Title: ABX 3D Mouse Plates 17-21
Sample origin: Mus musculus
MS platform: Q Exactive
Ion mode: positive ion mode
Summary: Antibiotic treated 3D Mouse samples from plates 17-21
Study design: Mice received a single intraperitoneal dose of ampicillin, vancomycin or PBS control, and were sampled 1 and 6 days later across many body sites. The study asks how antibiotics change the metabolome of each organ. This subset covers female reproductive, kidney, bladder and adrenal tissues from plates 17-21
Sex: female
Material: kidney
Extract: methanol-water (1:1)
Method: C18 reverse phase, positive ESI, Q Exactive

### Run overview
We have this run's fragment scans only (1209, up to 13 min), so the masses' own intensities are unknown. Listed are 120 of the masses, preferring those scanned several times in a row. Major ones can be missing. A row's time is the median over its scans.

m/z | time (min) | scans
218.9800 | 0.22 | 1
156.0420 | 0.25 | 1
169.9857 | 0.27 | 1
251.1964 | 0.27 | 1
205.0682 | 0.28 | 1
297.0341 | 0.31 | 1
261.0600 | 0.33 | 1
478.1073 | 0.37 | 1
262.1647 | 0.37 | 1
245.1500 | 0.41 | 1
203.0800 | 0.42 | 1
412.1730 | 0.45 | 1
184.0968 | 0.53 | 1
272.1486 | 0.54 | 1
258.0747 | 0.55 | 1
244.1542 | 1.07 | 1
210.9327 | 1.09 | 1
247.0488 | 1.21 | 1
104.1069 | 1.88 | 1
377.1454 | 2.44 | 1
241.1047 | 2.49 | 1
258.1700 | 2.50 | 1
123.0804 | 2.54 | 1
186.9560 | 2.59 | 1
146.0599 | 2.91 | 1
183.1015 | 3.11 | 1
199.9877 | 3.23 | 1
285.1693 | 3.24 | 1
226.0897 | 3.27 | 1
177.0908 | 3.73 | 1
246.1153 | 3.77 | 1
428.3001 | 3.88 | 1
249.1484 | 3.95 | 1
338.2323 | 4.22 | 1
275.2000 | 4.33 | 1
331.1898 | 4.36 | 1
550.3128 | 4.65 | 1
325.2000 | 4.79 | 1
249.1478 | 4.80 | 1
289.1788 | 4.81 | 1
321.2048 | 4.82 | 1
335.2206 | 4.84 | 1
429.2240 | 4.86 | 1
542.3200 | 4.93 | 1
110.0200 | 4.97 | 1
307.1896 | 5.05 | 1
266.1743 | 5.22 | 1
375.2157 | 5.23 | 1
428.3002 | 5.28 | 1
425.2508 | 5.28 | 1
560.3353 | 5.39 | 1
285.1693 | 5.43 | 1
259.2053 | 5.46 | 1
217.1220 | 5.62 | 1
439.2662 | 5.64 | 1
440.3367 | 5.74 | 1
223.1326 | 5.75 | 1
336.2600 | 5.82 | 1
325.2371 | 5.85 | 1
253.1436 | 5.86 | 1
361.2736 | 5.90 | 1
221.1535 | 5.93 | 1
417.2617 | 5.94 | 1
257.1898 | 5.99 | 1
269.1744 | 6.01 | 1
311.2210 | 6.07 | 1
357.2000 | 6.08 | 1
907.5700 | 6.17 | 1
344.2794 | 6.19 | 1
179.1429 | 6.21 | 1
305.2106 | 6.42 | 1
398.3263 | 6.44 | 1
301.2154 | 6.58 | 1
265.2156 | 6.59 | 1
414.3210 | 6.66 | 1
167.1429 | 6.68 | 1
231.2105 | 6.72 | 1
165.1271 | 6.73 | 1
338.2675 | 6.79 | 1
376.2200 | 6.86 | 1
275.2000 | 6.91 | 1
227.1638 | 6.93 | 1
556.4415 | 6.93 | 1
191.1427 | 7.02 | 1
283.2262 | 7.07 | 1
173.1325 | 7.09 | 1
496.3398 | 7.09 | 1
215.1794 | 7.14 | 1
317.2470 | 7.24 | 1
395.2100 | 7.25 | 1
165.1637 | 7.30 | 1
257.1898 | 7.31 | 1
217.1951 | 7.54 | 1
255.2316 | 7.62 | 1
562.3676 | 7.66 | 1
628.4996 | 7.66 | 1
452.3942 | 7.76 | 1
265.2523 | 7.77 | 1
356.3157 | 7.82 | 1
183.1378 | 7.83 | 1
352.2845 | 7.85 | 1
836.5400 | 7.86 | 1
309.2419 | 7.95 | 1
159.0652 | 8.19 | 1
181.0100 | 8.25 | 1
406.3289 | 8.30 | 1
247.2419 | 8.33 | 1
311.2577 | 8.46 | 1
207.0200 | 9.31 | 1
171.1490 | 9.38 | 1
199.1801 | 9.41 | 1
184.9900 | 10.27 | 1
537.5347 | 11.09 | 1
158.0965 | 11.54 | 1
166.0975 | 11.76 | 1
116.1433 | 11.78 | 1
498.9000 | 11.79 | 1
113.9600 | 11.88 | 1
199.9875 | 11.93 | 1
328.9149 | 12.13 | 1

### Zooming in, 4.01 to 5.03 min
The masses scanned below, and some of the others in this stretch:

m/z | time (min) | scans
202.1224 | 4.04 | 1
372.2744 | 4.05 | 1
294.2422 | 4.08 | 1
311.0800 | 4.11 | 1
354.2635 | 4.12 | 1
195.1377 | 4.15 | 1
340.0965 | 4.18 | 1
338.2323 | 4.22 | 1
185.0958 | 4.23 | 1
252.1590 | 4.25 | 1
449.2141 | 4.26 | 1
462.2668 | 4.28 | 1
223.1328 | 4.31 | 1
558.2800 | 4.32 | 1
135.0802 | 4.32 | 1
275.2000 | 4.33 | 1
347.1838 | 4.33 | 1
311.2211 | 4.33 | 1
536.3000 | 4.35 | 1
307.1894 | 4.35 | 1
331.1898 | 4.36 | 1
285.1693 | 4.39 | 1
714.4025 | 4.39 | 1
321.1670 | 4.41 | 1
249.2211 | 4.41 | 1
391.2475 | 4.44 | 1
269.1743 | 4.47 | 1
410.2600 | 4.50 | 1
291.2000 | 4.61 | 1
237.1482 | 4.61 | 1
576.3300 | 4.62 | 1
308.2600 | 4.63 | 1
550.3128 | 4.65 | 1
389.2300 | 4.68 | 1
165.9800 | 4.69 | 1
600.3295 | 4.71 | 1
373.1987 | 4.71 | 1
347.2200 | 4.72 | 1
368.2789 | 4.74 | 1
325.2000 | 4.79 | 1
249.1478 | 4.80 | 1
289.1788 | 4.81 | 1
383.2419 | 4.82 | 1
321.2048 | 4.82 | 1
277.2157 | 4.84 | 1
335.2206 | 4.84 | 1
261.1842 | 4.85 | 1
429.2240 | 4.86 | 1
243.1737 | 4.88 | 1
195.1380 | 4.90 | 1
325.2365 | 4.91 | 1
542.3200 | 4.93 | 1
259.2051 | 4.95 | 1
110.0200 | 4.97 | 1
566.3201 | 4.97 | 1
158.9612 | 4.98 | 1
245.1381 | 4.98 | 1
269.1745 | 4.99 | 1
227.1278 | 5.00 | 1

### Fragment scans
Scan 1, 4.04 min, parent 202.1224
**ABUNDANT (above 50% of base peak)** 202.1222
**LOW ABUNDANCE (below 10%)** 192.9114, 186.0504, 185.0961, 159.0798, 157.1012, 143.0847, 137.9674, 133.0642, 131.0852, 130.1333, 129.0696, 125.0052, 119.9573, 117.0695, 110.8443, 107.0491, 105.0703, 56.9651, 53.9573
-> Best ion formula, uncertain: C13H16NO+. Estimated probability 0.84.
Fragment ions:
202.1222: C13H16NO+ precursor
185.0961: C13H13O+
159.0798: C11H11O+
157.1012: C12H13+
143.0847: C11H11+
133.0642: C9H9O+
131.0852: C10H11+
129.0696: C10H9+
117.0695: C9H9+
107.0491: C7H7O+
105.0703: C8H9+

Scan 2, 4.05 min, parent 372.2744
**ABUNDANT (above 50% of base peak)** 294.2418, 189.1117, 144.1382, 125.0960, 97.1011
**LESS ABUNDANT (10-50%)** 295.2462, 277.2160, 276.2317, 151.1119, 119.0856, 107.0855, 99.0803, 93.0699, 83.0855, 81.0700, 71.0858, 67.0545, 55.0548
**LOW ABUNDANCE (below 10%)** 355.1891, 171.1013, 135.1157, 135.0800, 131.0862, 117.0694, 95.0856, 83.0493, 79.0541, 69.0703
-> Best ion formula, uncertain: C20H38NO5+. Estimated probability 0.55.
Fragment ions:
294.2418: C18H32NO2+
277.2160: C18H29O2+
276.2317: C18H30NO+
189.1117: C9H17O4+
171.1013: C9H15O3+
151.1119: C10H15O+
144.1382: C8H18NO+
135.0800: C9H11O+
131.0862: C10H11+
125.0960: C8H13O+
119.0856: C9H11+
117.0694: C9H9+
107.0855: C8H11+
99.0803: C6H11O+
97.1011: C7H13+
95.0856: C7H11+
93.0699: C7H9+
83.0855: C6H11+
83.0493: C5H7O+
81.0700: C6H9+
79.0541: C6H7+
71.0858: C5H11+
69.0703: C5H9+
67.0545: C5H7+
55.0548: C4H7+

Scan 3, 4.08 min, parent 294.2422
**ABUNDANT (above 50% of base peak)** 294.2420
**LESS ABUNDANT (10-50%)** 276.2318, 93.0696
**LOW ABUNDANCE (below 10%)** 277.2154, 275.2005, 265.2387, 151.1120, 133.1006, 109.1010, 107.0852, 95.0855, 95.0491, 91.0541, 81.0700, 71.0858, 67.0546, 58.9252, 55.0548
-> Composition C18H32NO2+; not identified further. Estimated probability 1.00.
Fragment ions:
294.2420: C18H32NO2+ precursor
277.2154: C18H29O2+
276.2318: C18H30NO+
151.1120: C10H15O+
133.1006: C10H13+
109.1010: C8H13+
107.0852: C8H11+
95.0855: C7H11+
95.0491: C6H7O+
93.0696: C7H9+
91.0541: C7H7+
81.0700: C6H9+
71.0858: C5H11+
67.0546: C5H7+
55.0548: C4H7+

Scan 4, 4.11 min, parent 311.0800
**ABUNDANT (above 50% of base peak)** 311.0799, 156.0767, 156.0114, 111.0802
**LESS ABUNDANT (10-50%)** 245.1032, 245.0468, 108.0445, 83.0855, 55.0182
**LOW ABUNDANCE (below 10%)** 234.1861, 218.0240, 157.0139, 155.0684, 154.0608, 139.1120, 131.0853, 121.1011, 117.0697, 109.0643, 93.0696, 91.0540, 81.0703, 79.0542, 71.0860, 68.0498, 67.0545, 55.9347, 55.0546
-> Likely Sulfadimethoxine, COc1cc(NS(=O)(=O)c2ccc(N)cc2)nc(OC)n1 (C12H14N4O4S, [M+H]+). Estimated probability 0.74. Class: Benzene and substituted derivatives.
Fragment ions:
311.0799: C12H15N4O4S+ precursor
245.1032: C12H13N4O2+
245.0468: C8H11N3O4S+•
156.0767: C6H10N3O2+
156.0114: C6H6NO2S+
154.0608: C6H8N3O2+
139.1120: C9H15O+
131.0853: C10H11+
121.1011: C9H13+
111.0802: C7H11O+
109.0643: C7H9O+
108.0445: C6H6NO+
93.0696: C7H9+
91.0540: C7H7+
83.0855: C6H11+
81.0703: C6H9+
71.0860: C5H11+
68.0498: C4H6N+
67.0545: C5H7+
55.0546: C4H7+
55.0182: C3H3O+
Chance of each structure for C12H14N4O4S [M+H]+:
Sulfadimethoxine, COc1cc(NS(=O)(=O)c2ccc(N)cc2)nc(OC)n1: 0.74
Sulfadoxine, COc1ncnc(NS(=O)(=O)c2ccc(N)cc2)c1OC: 0.07
sulphamoprine, COc1cc(OC)nc(NS(=O)(=O)c2ccc(N)cc2)n1: 0.06
something else: 0.13

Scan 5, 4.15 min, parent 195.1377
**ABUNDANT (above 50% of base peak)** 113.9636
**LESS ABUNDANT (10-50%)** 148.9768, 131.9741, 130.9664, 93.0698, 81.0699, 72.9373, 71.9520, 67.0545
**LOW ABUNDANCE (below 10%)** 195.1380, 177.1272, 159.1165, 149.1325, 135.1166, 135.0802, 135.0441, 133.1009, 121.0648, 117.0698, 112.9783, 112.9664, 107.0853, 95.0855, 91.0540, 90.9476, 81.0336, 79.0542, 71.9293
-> C12H19O2+; most likely C12H18O2 as [M+H]+. No structure assigned. Much of the strong signal is not assigned to this ion.

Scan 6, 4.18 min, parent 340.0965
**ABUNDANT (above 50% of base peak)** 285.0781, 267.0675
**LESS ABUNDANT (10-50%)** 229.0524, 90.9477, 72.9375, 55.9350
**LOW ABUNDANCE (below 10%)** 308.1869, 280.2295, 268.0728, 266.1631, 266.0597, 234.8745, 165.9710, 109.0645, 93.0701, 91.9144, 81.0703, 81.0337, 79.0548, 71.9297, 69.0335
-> Tentative formulas, best first: C22H14NO3+ 0.54. By mass alone: 109.0645 C7H9O+, 93.0701 C7H9+.

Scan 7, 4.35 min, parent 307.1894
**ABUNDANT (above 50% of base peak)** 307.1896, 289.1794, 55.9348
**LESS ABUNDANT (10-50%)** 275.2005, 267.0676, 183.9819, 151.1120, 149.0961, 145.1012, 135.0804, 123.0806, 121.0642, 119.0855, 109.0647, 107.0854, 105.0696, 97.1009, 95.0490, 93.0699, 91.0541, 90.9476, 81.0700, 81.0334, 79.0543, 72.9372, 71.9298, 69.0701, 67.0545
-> Composition C18H27O4+; not identified further. Estimated probability 0.90.
Fragment ions:
307.1896: C18H27O4+ precursor
289.1794: C18H25O3+
151.1120: C10H15O+
149.0961: C10H13O+
145.1012: C11H13+
135.0804: C9H11O+
123.0806: C8H11O+
121.0642: C8H9O+
119.0855: C9H11+
109.0647: C7H9O+
107.0854: C8H11+
105.0696: C8H9+
97.1009: C7H13+
95.0490: C6H7O+
93.0699: C7H9+
91.0541: C7H7+
81.0700: C6H9+
81.0334: C5H5O+
79.0543: C6H7+
69.0701: C5H9+
67.0545: C5H7+

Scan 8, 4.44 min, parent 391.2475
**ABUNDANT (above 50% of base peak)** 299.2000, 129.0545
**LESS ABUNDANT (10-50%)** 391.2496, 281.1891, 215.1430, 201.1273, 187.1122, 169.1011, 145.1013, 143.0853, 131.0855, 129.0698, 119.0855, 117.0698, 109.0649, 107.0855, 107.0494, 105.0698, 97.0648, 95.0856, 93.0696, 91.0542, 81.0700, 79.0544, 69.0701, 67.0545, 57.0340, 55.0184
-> Best ion formula, uncertain: C23H35O5+. Estimated probability 0.69.
Fragment ions:
391.2496: C23H35O5+ precursor
299.2000: C20H27O2+
281.1891: C20H25O+
215.1430: C15H19O+
201.1273: C14H17O+
187.1122: C13H15O+
169.1011: C13H13+
145.1013: C11H13+
143.0853: C11H11+
131.0855: C10H11+
129.0698: C10H9+
129.0545: C6H9O3+
119.0855: C9H11+
117.0698: C9H9+
109.0649: C7H9O+
107.0855: C8H11+
107.0494: C7H7O+
105.0698: C8H9+
97.0648: C6H9O+
95.0856: C7H11+
93.0696: C7H9+
91.0542: C7H7+
81.0700: C6H9+
79.0544: C6H7+
69.0701: C5H9+
67.0545: C5H7+
57.0340: C3H5O+
55.0184: C3H3O+
Chance of each structure:
CCCCCC(O)C=CC1C=CC(=O)C1CC=CCCCC(=O)OC(CO)CO as [M+H-H2O]+: 0.07
CCCCCC(O)C=CC1C2CC(OO2)C1CC=CCCCC(=O)OCC(O)CO as [M+H-2H2O]+: 0.04
CCCCCC(O)C=CC1C(=O)C=CC1CC=CCCCC(=O)OC(CO)CO as [M+H-H2O]+: 0.04
something else: 0.85

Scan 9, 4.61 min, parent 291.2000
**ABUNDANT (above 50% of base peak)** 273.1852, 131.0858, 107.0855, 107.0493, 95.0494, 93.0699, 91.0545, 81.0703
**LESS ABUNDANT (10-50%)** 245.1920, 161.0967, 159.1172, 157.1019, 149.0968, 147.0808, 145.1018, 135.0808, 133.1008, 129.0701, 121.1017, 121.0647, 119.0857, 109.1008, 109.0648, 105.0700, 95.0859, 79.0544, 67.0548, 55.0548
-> By mass alone: 91.0545 C7H7+, 81.0703 C6H9+, 79.0544 C6H7+, 67.0548 C5H7+, 55.0548 C4H7+.

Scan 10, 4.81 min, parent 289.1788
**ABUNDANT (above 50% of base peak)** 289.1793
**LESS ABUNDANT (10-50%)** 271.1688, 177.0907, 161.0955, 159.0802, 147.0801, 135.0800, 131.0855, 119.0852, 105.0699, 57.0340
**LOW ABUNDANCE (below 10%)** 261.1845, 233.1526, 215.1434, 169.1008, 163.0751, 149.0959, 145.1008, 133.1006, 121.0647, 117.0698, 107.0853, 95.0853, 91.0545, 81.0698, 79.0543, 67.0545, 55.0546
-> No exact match. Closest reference: FA 18:4;O ([M+H-H2O]+ 275.2006), shifted by +13.9793 (+O -H2). Ion formula C18H25O3+. The link is tentative.
Fragment ions:
289.1793: C18H25O3+ precursor
271.1688: C18H23O2+
233.1526: C15H21O2+
177.0907: C11H13O2+
169.1008: C13H13+
163.0751: C10H11O2+
161.0955: C11H13O+
159.0802: C11H11O+
149.0959: C10H13O+
147.0801: C10H11O+
145.1008: C11H13+
135.0800: C9H11O+
133.1006: C10H13+
131.0855: C10H11+
121.0647: C8H9O+
119.0852: C9H11+
117.0698: C9H9+
107.0853: C8H11+
105.0699: C8H9+
95.0853: C7H11+
91.0545: C7H7+
81.0698: C6H9+
79.0543: C6H7+
67.0545: C5H7+
57.0340: C3H5O+
55.0546: C4H7+

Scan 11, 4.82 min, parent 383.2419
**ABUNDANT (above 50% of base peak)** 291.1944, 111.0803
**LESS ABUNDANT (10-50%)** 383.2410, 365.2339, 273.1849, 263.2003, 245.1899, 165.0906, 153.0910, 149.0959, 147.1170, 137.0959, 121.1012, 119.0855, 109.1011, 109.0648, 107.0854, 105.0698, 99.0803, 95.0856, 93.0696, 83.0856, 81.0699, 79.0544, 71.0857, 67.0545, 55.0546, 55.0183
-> Composition C21H35O6+; not identified further. Estimated probability 0.95.
Fragment ions:
383.2410: C21H35O6+ precursor
291.1944: C18H27O3+
273.1849: C18H25O2+
263.2003: C17H27O2+
245.1899: C17H25O+
165.0906: C10H13O2+
153.0910: C9H13O2+
149.0959: C10H13O+
147.1170: C11H15+
137.0959: C9H13O+
121.1012: C9H13+
119.0855: C9H11+
111.0803: C7H11O+
109.1011: C8H13+
109.0648: C7H9O+
107.0854: C8H11+
105.0698: C8H9+
99.0803: C6H11O+
95.0856: C7H11+
93.0696: C7H9+
83.0856: C6H11+
81.0699: C6H9+
79.0544: C6H7+
71.0857: C5H11+
67.0545: C5H7+
55.0546: C4H7+
55.0183: C3H3O+

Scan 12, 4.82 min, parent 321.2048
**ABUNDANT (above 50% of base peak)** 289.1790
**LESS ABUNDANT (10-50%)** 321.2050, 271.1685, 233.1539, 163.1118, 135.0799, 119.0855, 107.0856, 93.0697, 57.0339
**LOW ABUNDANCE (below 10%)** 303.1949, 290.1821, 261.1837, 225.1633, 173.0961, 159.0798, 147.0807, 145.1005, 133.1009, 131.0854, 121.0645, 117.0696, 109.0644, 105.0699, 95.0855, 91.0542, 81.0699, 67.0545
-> Composition C19H29O4+; not identified further. Estimated probability 1.00.
Fragment ions:
321.2050: C19H29O4+ precursor
303.1949: C19H27O3+
289.1790: C18H25O3+
271.1685: C18H23O2+
233.1539: C15H21O2+
225.1633: C17H21+
173.0961: C12H13O+
163.1118: C11H15O+
159.0798: C11H11O+
147.0807: C10H11O+
145.1005: C11H13+
135.0799: C9H11O+
133.1009: C10H13+
131.0854: C10H11+
121.0645: C8H9O+
119.0855: C9H11+
117.0696: C9H9+
109.0644: C7H9O+
107.0856: C8H11+
105.0699: C8H9+
95.0855: C7H11+
93.0697: C7H9+
91.0542: C7H7+
81.0699: C6H9+
67.0545: C5H7+
57.0339: C3H5O+
Chance of each structure for C19H28O4 [M+H]+:
CCC(=O)C=CC1=C(CCCCCCCC(=O)OC)C(=O)CC1: 0.11
CCC1=C(C=CC(=O)CCCCCCCC(=O)OC)CCC1=O: 0.08
something else: 0.81

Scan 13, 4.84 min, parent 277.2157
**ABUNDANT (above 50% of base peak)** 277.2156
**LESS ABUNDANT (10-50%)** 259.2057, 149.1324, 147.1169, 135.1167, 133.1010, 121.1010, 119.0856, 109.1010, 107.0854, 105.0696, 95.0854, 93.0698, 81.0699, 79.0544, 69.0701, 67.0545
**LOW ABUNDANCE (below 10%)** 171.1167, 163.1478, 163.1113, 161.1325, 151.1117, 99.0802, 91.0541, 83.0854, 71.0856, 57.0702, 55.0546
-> Composition C18H29O2+; not identified further. Estimated probability 1.00.
Fragment ions:
277.2156: C18H29O2+ precursor
259.2057: C18H27O+
163.1478: C12H19+
163.1113: C11H15O+
161.1325: C12H17+
151.1117: C10H15O+
149.1324: C11H17+
147.1169: C11H15+
135.1167: C10H15+
133.1010: C10H13+
121.1010: C9H13+
119.0856: C9H11+
109.1010: C8H13+
107.0854: C8H11+
105.0696: C8H9+
99.0802: C6H11O+
95.0854: C7H11+
93.0698: C7H9+
91.0541: C7H7+
83.0854: C6H11+
81.0699: C6H9+
79.0544: C6H7+
71.0856: C5H11+
69.0701: C5H9+
67.0545: C5H7+
57.0702: C4H9+
55.0546: C4H7+

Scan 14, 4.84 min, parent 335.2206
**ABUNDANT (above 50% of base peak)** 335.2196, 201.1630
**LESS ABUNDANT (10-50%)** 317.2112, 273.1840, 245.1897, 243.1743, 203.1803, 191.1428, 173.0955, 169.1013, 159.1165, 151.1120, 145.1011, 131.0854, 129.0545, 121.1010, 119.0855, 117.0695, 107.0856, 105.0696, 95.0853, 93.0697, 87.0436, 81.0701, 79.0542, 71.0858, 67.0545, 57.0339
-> Composition C20H31O4+; not identified further. Estimated probability 0.98.
Fragment ions:
335.2196: C20H31O4+ precursor
317.2112: C20H29O3+
273.1840: C18H25O2+
245.1897: C17H25O+
243.1743: C17H23O+
203.1803: C15H23+
201.1630: C15H21+
191.1428: C13H19O+
173.0955: C12H13O+
169.1013: C13H13+
159.1165: C12H15+
151.1120: C10H15O+
145.1011: C11H13+
131.0854: C10H11+
129.0545: C6H9O3+
121.1010: C9H13+
119.0855: C9H11+
117.0695: C9H9+
107.0856: C8H11+
105.0696: C8H9+
95.0853: C7H11+
93.0697: C7H9+
87.0436: C4H7O2+
81.0701: C6H9+
79.0542: C6H7+
71.0858: C5H11+
67.0545: C5H7+
57.0339: C3H5O+

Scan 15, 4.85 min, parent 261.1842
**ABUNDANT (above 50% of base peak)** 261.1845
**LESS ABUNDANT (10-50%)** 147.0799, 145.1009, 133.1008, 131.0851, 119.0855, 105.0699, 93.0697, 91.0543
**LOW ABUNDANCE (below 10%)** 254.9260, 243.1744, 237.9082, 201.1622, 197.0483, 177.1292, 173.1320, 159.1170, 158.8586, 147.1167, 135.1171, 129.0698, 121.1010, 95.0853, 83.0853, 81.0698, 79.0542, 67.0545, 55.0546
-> Composition C17H25O2+; not identified further. Estimated probability 1.00.
Fragment ions:
261.1845: C17H25O2+ precursor
243.1744: C17H23O+
173.1320: C13H17+
159.1170: C12H15+
147.1167: C11H15+
147.0799: C10H11O+
145.1009: C11H13+
135.1171: C10H15+
133.1008: C10H13+
131.0851: C10H11+
129.0698: C10H9+
121.1010: C9H13+
119.0855: C9H11+
105.0699: C8H9+
95.0853: C7H11+
93.0697: C7H9+
91.0543: C7H7+
83.0853: C6H11+
81.0698: C6H9+
79.0542: C6H7+
67.0545: C5H7+
55.0546: C4H7+

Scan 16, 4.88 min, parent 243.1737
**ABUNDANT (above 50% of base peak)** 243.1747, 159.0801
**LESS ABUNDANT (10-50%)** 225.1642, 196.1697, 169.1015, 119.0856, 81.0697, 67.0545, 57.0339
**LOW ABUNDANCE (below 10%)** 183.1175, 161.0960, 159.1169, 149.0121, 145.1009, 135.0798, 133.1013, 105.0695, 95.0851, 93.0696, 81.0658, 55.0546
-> Composition C17H23O+; not identified further. Estimated probability 0.99.
Fragment ions:
243.1747: C17H23O+ precursor
225.1642: C17H21+
183.1175: C14H15+
169.1015: C13H13+
161.0960: C11H13O+
159.1169: C12H15+
159.0801: C11H11O+
145.1009: C11H13+
135.0798: C9H11O+
133.1013: C10H13+
119.0856: C9H11+
105.0695: C8H9+
95.0851: C7H11+
93.0696: C7H9+
81.0697: C6H9+
67.0545: C5H7+
57.0339: C3H5O+
55.0546: C4H7+

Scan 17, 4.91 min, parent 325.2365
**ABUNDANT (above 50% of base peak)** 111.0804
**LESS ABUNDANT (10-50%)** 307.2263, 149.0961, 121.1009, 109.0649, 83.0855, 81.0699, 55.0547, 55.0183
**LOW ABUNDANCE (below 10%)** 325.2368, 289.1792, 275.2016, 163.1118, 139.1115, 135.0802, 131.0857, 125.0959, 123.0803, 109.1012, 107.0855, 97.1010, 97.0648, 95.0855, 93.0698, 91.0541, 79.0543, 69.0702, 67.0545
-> Composition C19H33O4+; not identified further. Estimated probability 0.93.
Fragment ions:
325.2368: C19H33O4+ precursor
307.2263: C19H31O3+
163.1118: C11H15O+
149.0961: C10H13O+
139.1115: C9H15O+
135.0802: C9H11O+
131.0857: C10H11+
125.0959: C8H13O+
123.0803: C8H11O+
121.1009: C9H13+
111.0804: C7H11O+
109.1012: C8H13+
109.0649: C7H9O+
107.0855: C8H11+
97.1010: C7H13+
97.0648: C6H9O+
95.0855: C7H11+
93.0698: C7H9+
91.0541: C7H7+
83.0855: C6H11+
81.0699: C6H9+
79.0543: C6H7+
69.0702: C5H9+
67.0545: C5H7+
55.0547: C4H7+
55.0183: C3H3O+

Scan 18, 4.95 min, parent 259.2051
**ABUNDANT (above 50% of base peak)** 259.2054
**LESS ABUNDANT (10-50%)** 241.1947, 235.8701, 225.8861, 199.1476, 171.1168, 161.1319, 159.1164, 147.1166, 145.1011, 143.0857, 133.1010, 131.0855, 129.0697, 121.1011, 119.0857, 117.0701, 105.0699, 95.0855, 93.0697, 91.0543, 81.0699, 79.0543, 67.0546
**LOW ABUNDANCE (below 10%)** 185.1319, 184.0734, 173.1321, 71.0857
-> Composition C18H27O+; not identified further. Estimated probability 1.00.
Fragment ions:
259.2054: C18H27O+ precursor
241.1947: C18H25+
199.1476: C15H19+
185.1319: C14H17+
173.1321: C13H17+
171.1168: C13H15+
161.1319: C12H17+
159.1164: C12H15+
147.1166: C11H15+
145.1011: C11H13+
143.0857: C11H11+
133.1010: C10H13+
131.0855: C10H11+
129.0697: C10H9+
121.1011: C9H13+
119.0857: C9H11+
117.0701: C9H9+
105.0699: C8H9+
95.0855: C7H11+
93.0697: C7H9+
91.0543: C7H7+
81.0699: C6H9+
79.0543: C6H7+
71.0857: C5H11+
67.0546: C5H7+

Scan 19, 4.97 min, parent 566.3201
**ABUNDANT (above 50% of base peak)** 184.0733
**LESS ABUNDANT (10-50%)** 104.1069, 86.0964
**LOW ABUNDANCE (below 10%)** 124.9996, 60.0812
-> Composition C28H50NNaO7P+; not identified further. Estimated probability 0.98. Class: Glycerophospholipids.
Fragment ions:
104.1069: C5H14NO+
86.0964: C5H12N+
60.0812: C3H10N+

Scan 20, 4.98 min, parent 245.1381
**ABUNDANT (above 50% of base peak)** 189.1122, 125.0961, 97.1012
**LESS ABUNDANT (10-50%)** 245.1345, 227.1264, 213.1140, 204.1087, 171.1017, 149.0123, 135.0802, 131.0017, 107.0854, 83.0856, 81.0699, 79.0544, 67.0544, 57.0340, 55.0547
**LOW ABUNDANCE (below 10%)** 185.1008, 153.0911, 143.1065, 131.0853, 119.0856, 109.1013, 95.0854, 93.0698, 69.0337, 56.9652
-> Composition C12H21O5+; not identified further. Estimated probability 0.99.
Fragment ions:
189.1122: C9H17O4+
171.1017: C9H15O3+
153.0911: C9H13O2+
143.1065: C8H15O2+
135.0802: C9H11O+
131.0853: C10H11+
125.0961: C8H13O+
119.0856: C9H11+
109.1013: C8H13+
107.0854: C8H11+
97.1012: C7H13+
95.0854: C7H11+
93.0698: C7H9+
83.0856: C6H11+
81.0699: C6H9+
79.0544: C6H7+
69.0337: C4H5O+
67.0544: C5H7+
57.0340: C3H5O+
55.0547: C4H7+

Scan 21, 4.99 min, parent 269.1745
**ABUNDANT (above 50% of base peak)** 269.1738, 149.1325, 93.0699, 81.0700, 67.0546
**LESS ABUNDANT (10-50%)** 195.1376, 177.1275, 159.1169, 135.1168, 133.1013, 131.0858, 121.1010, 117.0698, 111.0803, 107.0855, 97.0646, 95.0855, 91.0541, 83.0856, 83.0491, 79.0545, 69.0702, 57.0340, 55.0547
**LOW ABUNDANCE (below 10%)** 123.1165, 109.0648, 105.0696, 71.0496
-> Composition C15H25O4+; not identified further. Estimated probability 1.00.
Fragment ions:
269.1738: C15H25O4+ precursor
195.1376: C12H19O2+
177.1275: C12H17O+
159.1169: C12H15+
149.1325: C11H17+
135.1168: C10H15+
133.1013: C10H13+
131.0858: C10H11+
123.1165: C9H15+
121.1010: C9H13+
117.0698: C9H9+
111.0803: C7H11O+
109.0648: C7H9O+
107.0855: C8H11+
105.0696: C8H9+
97.0646: C6H9O+
95.0855: C7H11+
93.0699: C7H9+
91.0541: C7H7+
83.0856: C6H11+
83.0491: C5H7O+
81.0700: C6H9+
79.0545: C6H7+
71.0496: C4H7O+
69.0702: C5H9+
67.0546: C5H7+
57.0340: C3H5O+
55.0547: C4H7+

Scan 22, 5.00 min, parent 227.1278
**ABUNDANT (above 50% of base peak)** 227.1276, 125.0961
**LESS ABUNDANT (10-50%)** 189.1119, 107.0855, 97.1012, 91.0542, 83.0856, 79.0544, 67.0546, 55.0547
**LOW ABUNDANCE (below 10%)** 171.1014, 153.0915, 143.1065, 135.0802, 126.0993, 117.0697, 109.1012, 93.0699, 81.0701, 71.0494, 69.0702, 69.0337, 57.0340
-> Composition C12H19O4+; not identified further. Estimated probability 1.00.
Fragment ions:
227.1276: C12H19O4+ precursor
189.1119: C9H17O4+
171.1014: C9H15O3+
153.0915: C9H13O2+
143.1065: C8H15O2+
135.0802: C9H11O+
125.0961: C8H13O+
109.1012: C8H13+
107.0855: C8H11+
97.1012: C7H13+
93.0699: C7H9+
91.0542: C7H7+
83.0856: C6H11+
81.0701: C6H9+
79.0544: C6H7+
71.0494: C4H7O+
69.0702: C5H9+
69.0337: C4H5O+
67.0546: C5H7+
57.0340: C3H5O+
55.0547: C4H7+

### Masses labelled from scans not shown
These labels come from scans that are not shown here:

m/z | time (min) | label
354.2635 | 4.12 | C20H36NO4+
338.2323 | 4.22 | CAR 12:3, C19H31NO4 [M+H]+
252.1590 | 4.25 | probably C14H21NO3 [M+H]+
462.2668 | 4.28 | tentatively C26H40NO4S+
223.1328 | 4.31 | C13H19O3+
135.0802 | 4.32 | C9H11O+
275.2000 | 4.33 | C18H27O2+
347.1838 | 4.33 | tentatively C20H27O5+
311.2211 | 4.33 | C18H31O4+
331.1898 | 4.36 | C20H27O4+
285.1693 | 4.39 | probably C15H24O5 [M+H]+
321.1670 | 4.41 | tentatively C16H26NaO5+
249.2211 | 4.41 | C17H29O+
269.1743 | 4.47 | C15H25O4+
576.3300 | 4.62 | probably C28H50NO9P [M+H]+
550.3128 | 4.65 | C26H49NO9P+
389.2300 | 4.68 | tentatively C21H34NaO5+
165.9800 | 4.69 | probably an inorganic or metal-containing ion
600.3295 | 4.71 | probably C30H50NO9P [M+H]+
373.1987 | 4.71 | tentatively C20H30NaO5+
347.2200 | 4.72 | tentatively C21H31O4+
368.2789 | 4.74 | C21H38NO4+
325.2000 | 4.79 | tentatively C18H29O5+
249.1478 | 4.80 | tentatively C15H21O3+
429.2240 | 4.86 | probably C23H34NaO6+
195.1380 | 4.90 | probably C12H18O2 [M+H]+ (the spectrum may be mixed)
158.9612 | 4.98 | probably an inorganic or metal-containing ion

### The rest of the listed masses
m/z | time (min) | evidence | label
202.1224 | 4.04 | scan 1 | tentatively C13H16NO+
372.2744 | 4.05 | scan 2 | tentatively C20H38NO5+
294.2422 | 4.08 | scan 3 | C18H32NO2+
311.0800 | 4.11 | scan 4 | likely Sulfadimethoxine, C12H14N4O4S [M+H]+, often an added standard
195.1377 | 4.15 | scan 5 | probably C12H18O2 [M+H]+ (the spectrum may be mixed)
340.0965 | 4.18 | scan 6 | unknown
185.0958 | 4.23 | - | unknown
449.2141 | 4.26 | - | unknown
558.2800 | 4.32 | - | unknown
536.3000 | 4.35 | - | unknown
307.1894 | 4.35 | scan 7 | C18H27O4+
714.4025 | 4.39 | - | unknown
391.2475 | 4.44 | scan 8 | tentatively C23H35O5+
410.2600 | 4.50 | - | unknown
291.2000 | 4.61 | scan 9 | unknown
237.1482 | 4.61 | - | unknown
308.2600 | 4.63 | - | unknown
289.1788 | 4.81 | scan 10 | C18H25O3+
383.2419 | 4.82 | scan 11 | C21H35O6+
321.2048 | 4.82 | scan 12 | C19H29O4+
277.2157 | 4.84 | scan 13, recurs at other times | C18H29O2+ (perhaps background, or a peak's tail)
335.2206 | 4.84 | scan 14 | C20H31O4+
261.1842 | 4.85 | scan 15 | C17H25O2+
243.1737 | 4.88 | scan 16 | C17H23O+
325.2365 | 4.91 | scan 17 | C19H33O4+
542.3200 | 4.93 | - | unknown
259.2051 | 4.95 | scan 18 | C18H27O+
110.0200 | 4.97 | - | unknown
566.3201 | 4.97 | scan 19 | C28H50NNaO7P+
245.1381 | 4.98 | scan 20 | C12H21O5+
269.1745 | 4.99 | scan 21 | C15H25O4+
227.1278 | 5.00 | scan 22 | C12H19O4+